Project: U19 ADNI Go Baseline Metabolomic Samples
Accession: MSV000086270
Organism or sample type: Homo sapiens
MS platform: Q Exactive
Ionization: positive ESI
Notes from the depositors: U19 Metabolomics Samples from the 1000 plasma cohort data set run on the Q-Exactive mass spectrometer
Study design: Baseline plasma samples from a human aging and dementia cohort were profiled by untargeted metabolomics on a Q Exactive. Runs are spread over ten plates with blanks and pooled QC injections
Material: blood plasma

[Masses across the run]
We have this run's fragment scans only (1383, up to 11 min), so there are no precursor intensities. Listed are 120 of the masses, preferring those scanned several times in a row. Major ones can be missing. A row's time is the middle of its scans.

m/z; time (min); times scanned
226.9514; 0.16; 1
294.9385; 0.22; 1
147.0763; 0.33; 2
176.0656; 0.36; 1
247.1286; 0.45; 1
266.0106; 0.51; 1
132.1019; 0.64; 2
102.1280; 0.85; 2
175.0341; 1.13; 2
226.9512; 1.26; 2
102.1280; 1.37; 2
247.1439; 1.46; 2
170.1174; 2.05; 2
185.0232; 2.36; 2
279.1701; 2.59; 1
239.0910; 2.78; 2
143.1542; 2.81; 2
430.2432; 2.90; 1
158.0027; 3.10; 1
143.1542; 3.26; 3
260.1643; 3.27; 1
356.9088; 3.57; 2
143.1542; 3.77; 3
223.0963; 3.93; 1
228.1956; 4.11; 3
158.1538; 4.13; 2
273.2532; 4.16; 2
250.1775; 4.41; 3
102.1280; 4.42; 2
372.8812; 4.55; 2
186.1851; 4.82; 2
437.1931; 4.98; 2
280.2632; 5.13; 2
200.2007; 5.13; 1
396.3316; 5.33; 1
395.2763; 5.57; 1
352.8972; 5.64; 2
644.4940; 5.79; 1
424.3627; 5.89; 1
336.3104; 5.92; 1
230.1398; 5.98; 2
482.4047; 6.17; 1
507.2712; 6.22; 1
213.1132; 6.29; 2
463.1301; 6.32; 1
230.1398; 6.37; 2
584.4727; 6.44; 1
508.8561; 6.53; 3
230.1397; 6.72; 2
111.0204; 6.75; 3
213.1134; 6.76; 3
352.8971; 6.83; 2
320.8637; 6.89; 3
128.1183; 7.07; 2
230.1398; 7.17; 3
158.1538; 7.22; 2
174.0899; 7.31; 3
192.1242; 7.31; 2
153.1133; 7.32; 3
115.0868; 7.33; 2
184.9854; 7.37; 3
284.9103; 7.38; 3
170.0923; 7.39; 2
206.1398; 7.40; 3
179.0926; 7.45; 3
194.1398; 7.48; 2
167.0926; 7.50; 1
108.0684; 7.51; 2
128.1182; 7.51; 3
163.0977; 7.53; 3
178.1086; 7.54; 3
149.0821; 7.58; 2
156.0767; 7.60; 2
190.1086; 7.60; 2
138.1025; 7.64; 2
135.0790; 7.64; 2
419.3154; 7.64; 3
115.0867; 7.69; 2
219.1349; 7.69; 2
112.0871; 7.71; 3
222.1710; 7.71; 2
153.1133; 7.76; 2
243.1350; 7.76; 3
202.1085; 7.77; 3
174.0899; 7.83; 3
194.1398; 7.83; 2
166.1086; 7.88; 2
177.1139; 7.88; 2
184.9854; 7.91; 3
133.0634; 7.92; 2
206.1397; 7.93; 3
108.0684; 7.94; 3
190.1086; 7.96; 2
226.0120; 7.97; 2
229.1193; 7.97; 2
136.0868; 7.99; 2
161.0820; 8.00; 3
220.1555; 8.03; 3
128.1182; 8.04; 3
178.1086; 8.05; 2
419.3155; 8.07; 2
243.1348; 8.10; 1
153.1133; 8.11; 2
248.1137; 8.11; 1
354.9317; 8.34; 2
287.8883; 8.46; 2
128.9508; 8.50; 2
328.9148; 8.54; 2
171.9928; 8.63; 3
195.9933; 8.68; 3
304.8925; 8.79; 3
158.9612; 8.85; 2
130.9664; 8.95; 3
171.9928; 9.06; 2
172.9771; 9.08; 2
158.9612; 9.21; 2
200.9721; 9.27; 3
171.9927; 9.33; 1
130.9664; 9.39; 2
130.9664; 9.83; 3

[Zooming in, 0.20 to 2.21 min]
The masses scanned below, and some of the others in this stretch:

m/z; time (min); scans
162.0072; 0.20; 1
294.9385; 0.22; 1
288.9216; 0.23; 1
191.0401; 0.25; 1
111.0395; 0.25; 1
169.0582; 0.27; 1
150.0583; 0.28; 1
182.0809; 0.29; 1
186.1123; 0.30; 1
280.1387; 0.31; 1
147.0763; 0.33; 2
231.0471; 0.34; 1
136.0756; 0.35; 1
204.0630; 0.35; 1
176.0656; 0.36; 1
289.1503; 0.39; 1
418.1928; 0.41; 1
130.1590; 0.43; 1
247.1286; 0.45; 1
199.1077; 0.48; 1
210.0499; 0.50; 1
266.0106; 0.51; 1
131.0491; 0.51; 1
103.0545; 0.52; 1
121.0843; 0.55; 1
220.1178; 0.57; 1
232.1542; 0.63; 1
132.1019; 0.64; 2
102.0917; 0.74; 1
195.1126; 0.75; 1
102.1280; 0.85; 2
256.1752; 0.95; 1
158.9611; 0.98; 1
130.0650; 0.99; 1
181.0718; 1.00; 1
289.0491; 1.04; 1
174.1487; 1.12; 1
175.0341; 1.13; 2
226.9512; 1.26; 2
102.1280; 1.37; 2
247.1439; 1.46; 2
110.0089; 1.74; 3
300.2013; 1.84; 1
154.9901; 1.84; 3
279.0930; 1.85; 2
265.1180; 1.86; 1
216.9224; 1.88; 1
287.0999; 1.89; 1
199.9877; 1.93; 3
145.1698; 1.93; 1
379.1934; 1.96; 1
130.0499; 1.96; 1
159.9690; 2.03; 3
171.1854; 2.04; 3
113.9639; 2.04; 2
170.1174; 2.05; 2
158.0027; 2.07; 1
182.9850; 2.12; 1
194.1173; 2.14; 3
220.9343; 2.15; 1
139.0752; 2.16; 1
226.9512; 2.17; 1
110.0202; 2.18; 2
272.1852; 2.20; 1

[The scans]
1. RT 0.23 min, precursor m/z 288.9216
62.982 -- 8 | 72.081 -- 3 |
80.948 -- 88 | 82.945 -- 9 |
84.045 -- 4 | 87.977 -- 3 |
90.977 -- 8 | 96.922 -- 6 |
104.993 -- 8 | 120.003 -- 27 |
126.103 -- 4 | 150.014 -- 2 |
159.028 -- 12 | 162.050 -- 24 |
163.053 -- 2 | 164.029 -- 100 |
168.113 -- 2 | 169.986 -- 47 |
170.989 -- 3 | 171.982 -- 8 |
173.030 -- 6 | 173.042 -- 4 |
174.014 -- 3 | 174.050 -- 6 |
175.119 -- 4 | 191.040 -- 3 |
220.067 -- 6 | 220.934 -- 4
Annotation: Likely inorganic or metal-containing ion. This scan alone may not settle the call. (p = 0.78)

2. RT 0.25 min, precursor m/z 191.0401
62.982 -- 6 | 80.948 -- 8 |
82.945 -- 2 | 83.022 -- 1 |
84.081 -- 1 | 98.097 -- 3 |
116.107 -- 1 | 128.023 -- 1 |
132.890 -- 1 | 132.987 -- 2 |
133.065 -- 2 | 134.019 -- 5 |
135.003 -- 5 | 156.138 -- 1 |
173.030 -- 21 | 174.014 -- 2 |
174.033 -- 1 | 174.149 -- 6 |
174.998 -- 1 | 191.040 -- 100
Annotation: Losses from the precursor: NH3 to 174.014, H2O to 173.030.

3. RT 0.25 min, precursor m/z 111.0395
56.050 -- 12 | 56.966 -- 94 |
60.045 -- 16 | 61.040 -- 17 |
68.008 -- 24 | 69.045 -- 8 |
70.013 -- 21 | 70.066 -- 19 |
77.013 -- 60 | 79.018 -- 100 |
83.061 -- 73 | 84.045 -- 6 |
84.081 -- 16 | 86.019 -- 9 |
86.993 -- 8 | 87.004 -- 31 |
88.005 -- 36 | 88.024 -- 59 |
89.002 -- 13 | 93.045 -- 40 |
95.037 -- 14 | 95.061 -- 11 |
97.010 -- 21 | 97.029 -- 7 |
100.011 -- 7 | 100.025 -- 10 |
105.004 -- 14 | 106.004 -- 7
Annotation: Not annotated.

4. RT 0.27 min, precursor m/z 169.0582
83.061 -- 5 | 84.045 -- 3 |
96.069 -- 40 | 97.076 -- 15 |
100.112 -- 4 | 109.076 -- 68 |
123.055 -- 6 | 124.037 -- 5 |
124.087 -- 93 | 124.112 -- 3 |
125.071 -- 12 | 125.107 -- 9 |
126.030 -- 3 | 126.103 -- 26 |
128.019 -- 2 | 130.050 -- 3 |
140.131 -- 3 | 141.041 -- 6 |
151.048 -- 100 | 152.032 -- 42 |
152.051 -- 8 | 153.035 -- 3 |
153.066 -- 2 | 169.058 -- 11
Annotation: [M+Na]+ of C5H10N2O3: Glutamine, NC(=O)CCC(N)C(=O)O.

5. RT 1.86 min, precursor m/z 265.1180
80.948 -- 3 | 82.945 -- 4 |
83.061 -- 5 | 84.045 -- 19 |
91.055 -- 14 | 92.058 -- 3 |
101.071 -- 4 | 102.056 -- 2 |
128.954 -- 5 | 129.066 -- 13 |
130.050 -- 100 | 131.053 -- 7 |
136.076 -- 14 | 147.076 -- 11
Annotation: Putatively Phenylacetylglutamine (C13H16N2O4, [M+H]+): NC(=O)CCC(NC(=O)Cc1ccccc1)C(=O)O.
Annotated peaks: 147.076: C5H11N2O3+ (piece *NC(CCC(N)=O)C(=O)O) | 136.076: C8H10NO+ (piece *NC(=O)Cc1ccccc1) | 130.050: C5H8NO3+ (piece *C(CCC(N)=O)C(=O)O) | 129.066: C5H9N2O2+ | 102.056: C4H8NO2+ | 101.071: C4H9N2O+ | 91.055: C7H7+ benzyl/tropylium | 84.045: C4H6NO+ | 83.061: C4H7N2+

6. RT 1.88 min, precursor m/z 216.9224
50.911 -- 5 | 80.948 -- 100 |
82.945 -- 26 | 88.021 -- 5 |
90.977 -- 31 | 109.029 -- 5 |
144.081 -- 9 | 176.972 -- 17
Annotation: Likely salt cluster ion: C2O2ClF3Na3+. (p = 0.97)

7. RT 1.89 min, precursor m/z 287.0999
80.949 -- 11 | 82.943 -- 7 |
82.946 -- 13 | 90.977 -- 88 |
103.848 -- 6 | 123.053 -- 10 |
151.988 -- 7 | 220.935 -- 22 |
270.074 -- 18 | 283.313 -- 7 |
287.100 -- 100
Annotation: Appears at about the same time as scan 5, and together they fit one molecule, C13H16N2O4, as [M+H]+ there and [M+Na]+ here. So this ion is probably C13H16N2NaO4+.

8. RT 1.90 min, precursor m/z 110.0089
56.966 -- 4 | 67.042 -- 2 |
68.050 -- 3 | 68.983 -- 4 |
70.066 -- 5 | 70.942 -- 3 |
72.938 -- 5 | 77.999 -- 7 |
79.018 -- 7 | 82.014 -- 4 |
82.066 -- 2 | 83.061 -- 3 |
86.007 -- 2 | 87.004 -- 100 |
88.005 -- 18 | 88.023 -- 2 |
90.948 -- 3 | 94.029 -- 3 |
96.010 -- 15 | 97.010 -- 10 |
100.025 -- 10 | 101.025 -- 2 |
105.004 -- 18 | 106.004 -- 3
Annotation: Likely magnesium adduct ion: MgC3H4NO2+. (p = 0.94)

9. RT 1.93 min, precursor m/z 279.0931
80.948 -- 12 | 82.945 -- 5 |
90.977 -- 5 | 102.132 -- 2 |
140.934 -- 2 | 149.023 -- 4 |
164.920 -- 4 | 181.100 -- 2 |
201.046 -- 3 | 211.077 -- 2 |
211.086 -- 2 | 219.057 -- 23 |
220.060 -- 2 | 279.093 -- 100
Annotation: Ion formula C18H16OP+; adduct and structure open. This scan alone may not settle the call.

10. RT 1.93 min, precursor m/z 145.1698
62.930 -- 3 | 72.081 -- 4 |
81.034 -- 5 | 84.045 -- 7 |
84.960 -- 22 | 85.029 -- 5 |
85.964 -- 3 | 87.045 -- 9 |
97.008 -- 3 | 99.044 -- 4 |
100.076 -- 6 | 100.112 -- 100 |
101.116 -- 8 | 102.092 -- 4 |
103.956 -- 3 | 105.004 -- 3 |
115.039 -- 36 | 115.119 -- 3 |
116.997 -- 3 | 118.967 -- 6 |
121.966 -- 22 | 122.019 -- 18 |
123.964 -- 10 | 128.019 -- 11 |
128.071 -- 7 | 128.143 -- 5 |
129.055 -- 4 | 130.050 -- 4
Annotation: Ion C8H21N2+, likely [M+H]+ of C8H20N2; structure open. Some main peaks are unassigned, so the spectrum may be mixed.

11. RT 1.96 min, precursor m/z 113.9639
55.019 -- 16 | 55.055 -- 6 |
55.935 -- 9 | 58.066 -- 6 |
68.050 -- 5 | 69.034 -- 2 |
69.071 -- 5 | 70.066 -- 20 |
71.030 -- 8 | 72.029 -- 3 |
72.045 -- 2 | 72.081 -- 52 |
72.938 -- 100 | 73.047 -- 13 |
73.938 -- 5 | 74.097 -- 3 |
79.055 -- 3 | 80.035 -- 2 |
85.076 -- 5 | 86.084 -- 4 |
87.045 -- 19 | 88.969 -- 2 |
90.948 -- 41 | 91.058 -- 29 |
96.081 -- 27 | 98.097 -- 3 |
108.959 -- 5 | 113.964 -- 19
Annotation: Likely iron adduct ion: FeC2H4NO+. (p = 0.97)

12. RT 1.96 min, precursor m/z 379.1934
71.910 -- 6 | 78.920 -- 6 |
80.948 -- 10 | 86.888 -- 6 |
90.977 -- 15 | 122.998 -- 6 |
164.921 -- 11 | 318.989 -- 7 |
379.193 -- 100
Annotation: Ion formula C15H32NaO9+; adduct and structure open. This ion alone may not settle the call.

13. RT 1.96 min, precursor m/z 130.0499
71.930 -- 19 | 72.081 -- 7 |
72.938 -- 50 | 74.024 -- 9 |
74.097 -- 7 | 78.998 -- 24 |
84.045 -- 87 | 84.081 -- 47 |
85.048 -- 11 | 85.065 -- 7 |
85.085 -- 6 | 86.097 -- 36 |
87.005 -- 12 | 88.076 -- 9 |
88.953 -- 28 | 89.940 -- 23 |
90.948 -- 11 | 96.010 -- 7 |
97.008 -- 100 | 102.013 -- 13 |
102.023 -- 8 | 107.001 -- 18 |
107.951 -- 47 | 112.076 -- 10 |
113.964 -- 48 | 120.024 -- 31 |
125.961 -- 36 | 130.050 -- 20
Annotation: Ion C5H8NO3+, likely [M+H]+ of C5H7NO3; structure open. Some main peaks are unassigned, so the spectrum may be mixed.

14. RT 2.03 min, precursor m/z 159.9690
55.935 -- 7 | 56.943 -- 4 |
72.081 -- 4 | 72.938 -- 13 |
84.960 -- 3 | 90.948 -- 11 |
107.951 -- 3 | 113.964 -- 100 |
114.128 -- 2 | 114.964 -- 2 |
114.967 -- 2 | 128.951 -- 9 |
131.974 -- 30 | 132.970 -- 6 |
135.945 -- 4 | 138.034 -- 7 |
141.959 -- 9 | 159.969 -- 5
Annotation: Likely inorganic or metal-containing ion. (p = 0.80)

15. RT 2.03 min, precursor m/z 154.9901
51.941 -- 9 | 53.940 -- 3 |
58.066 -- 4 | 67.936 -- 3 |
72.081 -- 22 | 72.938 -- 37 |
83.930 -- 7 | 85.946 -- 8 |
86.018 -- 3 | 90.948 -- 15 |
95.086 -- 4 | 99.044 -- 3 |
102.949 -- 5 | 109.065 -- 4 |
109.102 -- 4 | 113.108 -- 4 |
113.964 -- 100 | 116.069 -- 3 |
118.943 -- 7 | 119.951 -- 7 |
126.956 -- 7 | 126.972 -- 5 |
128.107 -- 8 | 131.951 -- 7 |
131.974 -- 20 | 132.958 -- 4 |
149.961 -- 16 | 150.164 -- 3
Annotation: Likely inorganic or metal-containing ion. (p = 0.80)

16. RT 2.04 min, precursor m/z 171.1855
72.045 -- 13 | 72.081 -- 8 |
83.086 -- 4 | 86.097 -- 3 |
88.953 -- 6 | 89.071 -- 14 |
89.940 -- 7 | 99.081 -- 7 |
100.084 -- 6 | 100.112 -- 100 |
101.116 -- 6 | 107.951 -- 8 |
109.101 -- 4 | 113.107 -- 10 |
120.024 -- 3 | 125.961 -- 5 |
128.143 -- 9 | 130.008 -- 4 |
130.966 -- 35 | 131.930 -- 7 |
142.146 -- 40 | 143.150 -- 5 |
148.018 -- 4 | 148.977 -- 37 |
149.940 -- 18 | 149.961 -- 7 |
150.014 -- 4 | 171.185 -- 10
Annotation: Ion C10H23N2+, likely [M+H]+ of C10H22N2; structure open. (p = 0.87).
Chance of each structure for C10H22N2 [M+H]+: N,N,N',N'-tetraethylethene-1,2-diamine, CCN(C=CN(CC)CC)CC, p=0.17 | not listed, p=0.83
Annotated peaks: 171.185: precursor | 128.143: C8H18N+ | 113.107: C6H13N2+ | 100.112: C6H14N+ | 83.086: C6H11+ | 72.081: C4H10N+

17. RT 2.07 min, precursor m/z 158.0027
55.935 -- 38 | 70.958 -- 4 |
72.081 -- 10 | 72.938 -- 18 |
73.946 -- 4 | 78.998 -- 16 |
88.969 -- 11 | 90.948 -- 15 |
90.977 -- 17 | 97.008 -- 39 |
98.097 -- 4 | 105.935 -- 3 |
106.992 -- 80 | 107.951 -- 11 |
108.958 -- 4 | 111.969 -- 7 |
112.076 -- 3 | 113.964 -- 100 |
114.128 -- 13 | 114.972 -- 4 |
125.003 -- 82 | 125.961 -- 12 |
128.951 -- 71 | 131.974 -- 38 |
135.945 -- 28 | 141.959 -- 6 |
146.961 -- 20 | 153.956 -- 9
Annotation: Likely iron adduct ion: FeC5H10O2+. This scan alone may not settle the call. (p = 0.95)

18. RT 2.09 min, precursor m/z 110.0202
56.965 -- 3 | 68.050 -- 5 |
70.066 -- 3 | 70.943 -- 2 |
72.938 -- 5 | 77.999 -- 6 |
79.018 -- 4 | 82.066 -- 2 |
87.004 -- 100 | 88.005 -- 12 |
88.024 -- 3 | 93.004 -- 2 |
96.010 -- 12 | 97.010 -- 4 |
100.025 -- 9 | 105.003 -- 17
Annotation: Likely inorganic or metal-containing ion. (p = 0.91)

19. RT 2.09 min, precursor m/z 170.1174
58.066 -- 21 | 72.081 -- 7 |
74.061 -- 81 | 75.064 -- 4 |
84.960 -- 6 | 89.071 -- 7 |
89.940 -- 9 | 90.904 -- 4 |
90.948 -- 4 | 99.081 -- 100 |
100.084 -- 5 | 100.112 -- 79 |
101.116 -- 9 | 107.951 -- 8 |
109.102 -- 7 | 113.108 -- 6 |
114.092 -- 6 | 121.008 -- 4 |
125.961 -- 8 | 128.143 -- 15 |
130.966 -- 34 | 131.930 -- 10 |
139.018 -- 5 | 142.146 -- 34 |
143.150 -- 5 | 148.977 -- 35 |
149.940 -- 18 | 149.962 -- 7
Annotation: Ion C9H16NO2+, likely [M+H]+ of C9H15NO2; structure open. (p = 0.84).
Annotated peaks: 114.092: C6H12NO+ | 109.102: C8H13+ | 100.112: C6H14N+ | 99.081: C6H11O+ | 74.061: C3H8NO+ | 72.081: C4H10N+ | 58.066: C3H8N+

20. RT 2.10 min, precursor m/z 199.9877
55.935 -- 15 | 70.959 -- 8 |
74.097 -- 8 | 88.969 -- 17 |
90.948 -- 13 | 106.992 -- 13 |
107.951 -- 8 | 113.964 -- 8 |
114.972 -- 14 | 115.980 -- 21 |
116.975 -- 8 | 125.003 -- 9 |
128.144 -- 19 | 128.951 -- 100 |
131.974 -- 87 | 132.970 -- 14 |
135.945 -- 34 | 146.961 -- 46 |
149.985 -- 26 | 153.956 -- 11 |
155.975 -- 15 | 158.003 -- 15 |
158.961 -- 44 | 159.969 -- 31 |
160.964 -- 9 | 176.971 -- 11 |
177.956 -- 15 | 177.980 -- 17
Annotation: Likely inorganic or metal-containing ion. (p = 0.80)

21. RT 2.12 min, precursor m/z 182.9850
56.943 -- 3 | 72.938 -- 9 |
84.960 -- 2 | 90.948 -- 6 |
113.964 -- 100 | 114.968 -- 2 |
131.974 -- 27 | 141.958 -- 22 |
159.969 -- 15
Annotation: Likely inorganic or metal-containing ion. (p = 0.80)

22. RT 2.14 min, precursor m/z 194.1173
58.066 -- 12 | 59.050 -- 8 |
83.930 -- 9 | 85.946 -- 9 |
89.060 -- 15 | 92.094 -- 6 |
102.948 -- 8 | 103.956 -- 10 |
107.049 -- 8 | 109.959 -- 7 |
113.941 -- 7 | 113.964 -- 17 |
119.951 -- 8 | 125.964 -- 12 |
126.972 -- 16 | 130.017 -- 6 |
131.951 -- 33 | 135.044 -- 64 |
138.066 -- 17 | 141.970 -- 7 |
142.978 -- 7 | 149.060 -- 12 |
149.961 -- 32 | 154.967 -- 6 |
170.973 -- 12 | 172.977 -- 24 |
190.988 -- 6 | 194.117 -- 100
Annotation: Ion formula C11H16NO2+; adduct and structure open. This scan alone may not settle the call.

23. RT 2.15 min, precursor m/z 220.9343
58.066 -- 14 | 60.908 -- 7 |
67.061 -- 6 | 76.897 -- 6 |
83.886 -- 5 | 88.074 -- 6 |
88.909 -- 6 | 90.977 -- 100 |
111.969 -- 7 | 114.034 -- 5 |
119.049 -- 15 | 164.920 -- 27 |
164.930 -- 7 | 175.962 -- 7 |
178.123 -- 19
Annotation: Likely inorganic or metal-containing ion. This scan alone may not settle the call. (p = 0.78)

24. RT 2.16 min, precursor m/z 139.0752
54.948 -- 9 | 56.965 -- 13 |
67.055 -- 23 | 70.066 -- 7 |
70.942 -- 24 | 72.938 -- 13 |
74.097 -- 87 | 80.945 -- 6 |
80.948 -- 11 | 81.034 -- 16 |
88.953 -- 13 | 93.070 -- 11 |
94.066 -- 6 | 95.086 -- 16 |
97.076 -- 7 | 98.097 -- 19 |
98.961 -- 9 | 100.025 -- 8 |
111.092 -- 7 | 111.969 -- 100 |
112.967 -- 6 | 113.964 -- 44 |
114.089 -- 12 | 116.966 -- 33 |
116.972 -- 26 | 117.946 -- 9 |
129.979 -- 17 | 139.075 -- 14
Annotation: Ion C8H11O2+, likely [M+H]+ of C8H10O2; structure open. Some main peaks are unassigned, so the spectrum may be mixed.

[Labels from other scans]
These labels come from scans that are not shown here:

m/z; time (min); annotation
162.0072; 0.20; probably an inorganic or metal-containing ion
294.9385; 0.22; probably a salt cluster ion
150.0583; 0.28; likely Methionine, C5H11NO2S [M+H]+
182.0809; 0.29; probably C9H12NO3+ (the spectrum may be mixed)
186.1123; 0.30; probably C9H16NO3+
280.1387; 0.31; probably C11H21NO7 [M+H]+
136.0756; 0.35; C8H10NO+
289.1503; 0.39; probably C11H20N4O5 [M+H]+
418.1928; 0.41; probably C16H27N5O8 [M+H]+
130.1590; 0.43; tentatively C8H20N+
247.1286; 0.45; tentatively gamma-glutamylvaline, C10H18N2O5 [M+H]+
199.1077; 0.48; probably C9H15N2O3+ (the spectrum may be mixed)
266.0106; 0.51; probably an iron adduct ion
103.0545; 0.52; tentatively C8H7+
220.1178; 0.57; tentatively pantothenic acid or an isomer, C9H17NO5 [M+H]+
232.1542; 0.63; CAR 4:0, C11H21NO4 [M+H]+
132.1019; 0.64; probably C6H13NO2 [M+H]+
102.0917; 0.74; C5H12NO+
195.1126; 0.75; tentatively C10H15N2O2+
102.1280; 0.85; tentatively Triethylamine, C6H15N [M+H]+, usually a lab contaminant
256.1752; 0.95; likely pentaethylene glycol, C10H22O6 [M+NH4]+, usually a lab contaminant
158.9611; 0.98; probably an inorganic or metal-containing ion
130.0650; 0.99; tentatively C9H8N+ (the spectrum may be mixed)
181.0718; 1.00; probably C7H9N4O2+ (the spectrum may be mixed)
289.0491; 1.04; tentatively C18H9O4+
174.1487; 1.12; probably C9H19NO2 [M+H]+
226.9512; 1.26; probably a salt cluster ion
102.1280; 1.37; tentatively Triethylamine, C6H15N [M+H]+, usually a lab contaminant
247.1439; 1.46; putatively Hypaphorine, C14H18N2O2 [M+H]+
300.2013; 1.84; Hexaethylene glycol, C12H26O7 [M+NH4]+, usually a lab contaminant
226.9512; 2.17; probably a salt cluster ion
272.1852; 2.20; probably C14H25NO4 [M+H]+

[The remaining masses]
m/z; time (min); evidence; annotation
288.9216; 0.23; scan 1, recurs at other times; probably an inorganic or metal-containing ion (perhaps background, or a peak's tail)
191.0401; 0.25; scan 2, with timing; probably [M+2Na-H]+ of the molecule that gives 169.0582 (likely Glutamine)
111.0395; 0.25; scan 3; unassigned
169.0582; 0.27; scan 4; likely Glutamine, C5H10N2O3 [M+Na]+
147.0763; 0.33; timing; probably [M+H]+ of the molecule that gives 169.0582 (likely Glutamine)
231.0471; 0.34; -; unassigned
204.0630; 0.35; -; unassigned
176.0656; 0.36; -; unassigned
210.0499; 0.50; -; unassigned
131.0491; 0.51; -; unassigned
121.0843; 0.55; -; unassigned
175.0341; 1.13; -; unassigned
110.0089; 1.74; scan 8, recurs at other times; probably a magnesium adduct ion (perhaps background, or a peak's tail)
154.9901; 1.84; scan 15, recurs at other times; probably an inorganic or metal-containing ion (perhaps background, or a peak's tail)
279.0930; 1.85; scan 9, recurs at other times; probably C18H16OP+ (perhaps background, or a peak's tail)
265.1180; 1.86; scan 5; putatively Phenylacetylglutamine, C13H16N2O4 [M+H]+
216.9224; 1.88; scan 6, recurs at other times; probably a salt cluster ion (perhaps background, or a peak's tail)
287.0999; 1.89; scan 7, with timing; probably [M+Na]+ of the molecule that gives 265.1180 (putatively Phenylacetylglutamine)
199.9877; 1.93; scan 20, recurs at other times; probably an inorganic or metal-containing ion (perhaps background, or a peak's tail)
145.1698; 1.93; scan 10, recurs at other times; probably C8H20N2 [M+H]+ (the spectrum may be mixed) (perhaps background, or a peak's tail)
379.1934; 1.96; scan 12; probably C15H32NaO9+
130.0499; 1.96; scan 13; probably C5H7NO3 [M+H]+ (the spectrum may be mixed)
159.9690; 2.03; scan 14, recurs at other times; probably an inorganic or metal-containing ion (perhaps background, or a peak's tail)
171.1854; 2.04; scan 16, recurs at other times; probably C10H22N2 [M+H]+ (perhaps background, or a peak's tail)
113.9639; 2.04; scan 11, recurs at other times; probably an iron adduct ion (perhaps background, or a peak's tail)
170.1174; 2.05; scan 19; probably C9H15NO2 [M+H]+
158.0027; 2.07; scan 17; probably an iron adduct ion
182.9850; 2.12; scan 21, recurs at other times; probably an inorganic or metal-containing ion (perhaps background, or a peak's tail)
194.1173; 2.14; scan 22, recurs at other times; probably C11H16NO2+ (perhaps background, or a peak's tail)
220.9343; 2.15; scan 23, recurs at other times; probably an inorganic or metal-containing ion (perhaps background, or a peak's tail)
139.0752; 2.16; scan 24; probably C8H10O2 [M+H]+ (the spectrum may be mixed)
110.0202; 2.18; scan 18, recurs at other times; probably an inorganic or metal-containing ion (perhaps background, or a peak's tail)

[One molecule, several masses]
- At 0.27 min, 3 masses probably come from one molecule, likely Glutamine (C5H10N2O3): 169.0582 [M+Na]+, 147.0763 [M+H]+ and 191.0401 [M+2Na-H]+.
- At 1.86 min, 2 masses probably come from one molecule, putatively Phenylacetylglutamine (C13H16N2O4): 265.1180 [M+H]+ and 287.0999 [M+Na]+.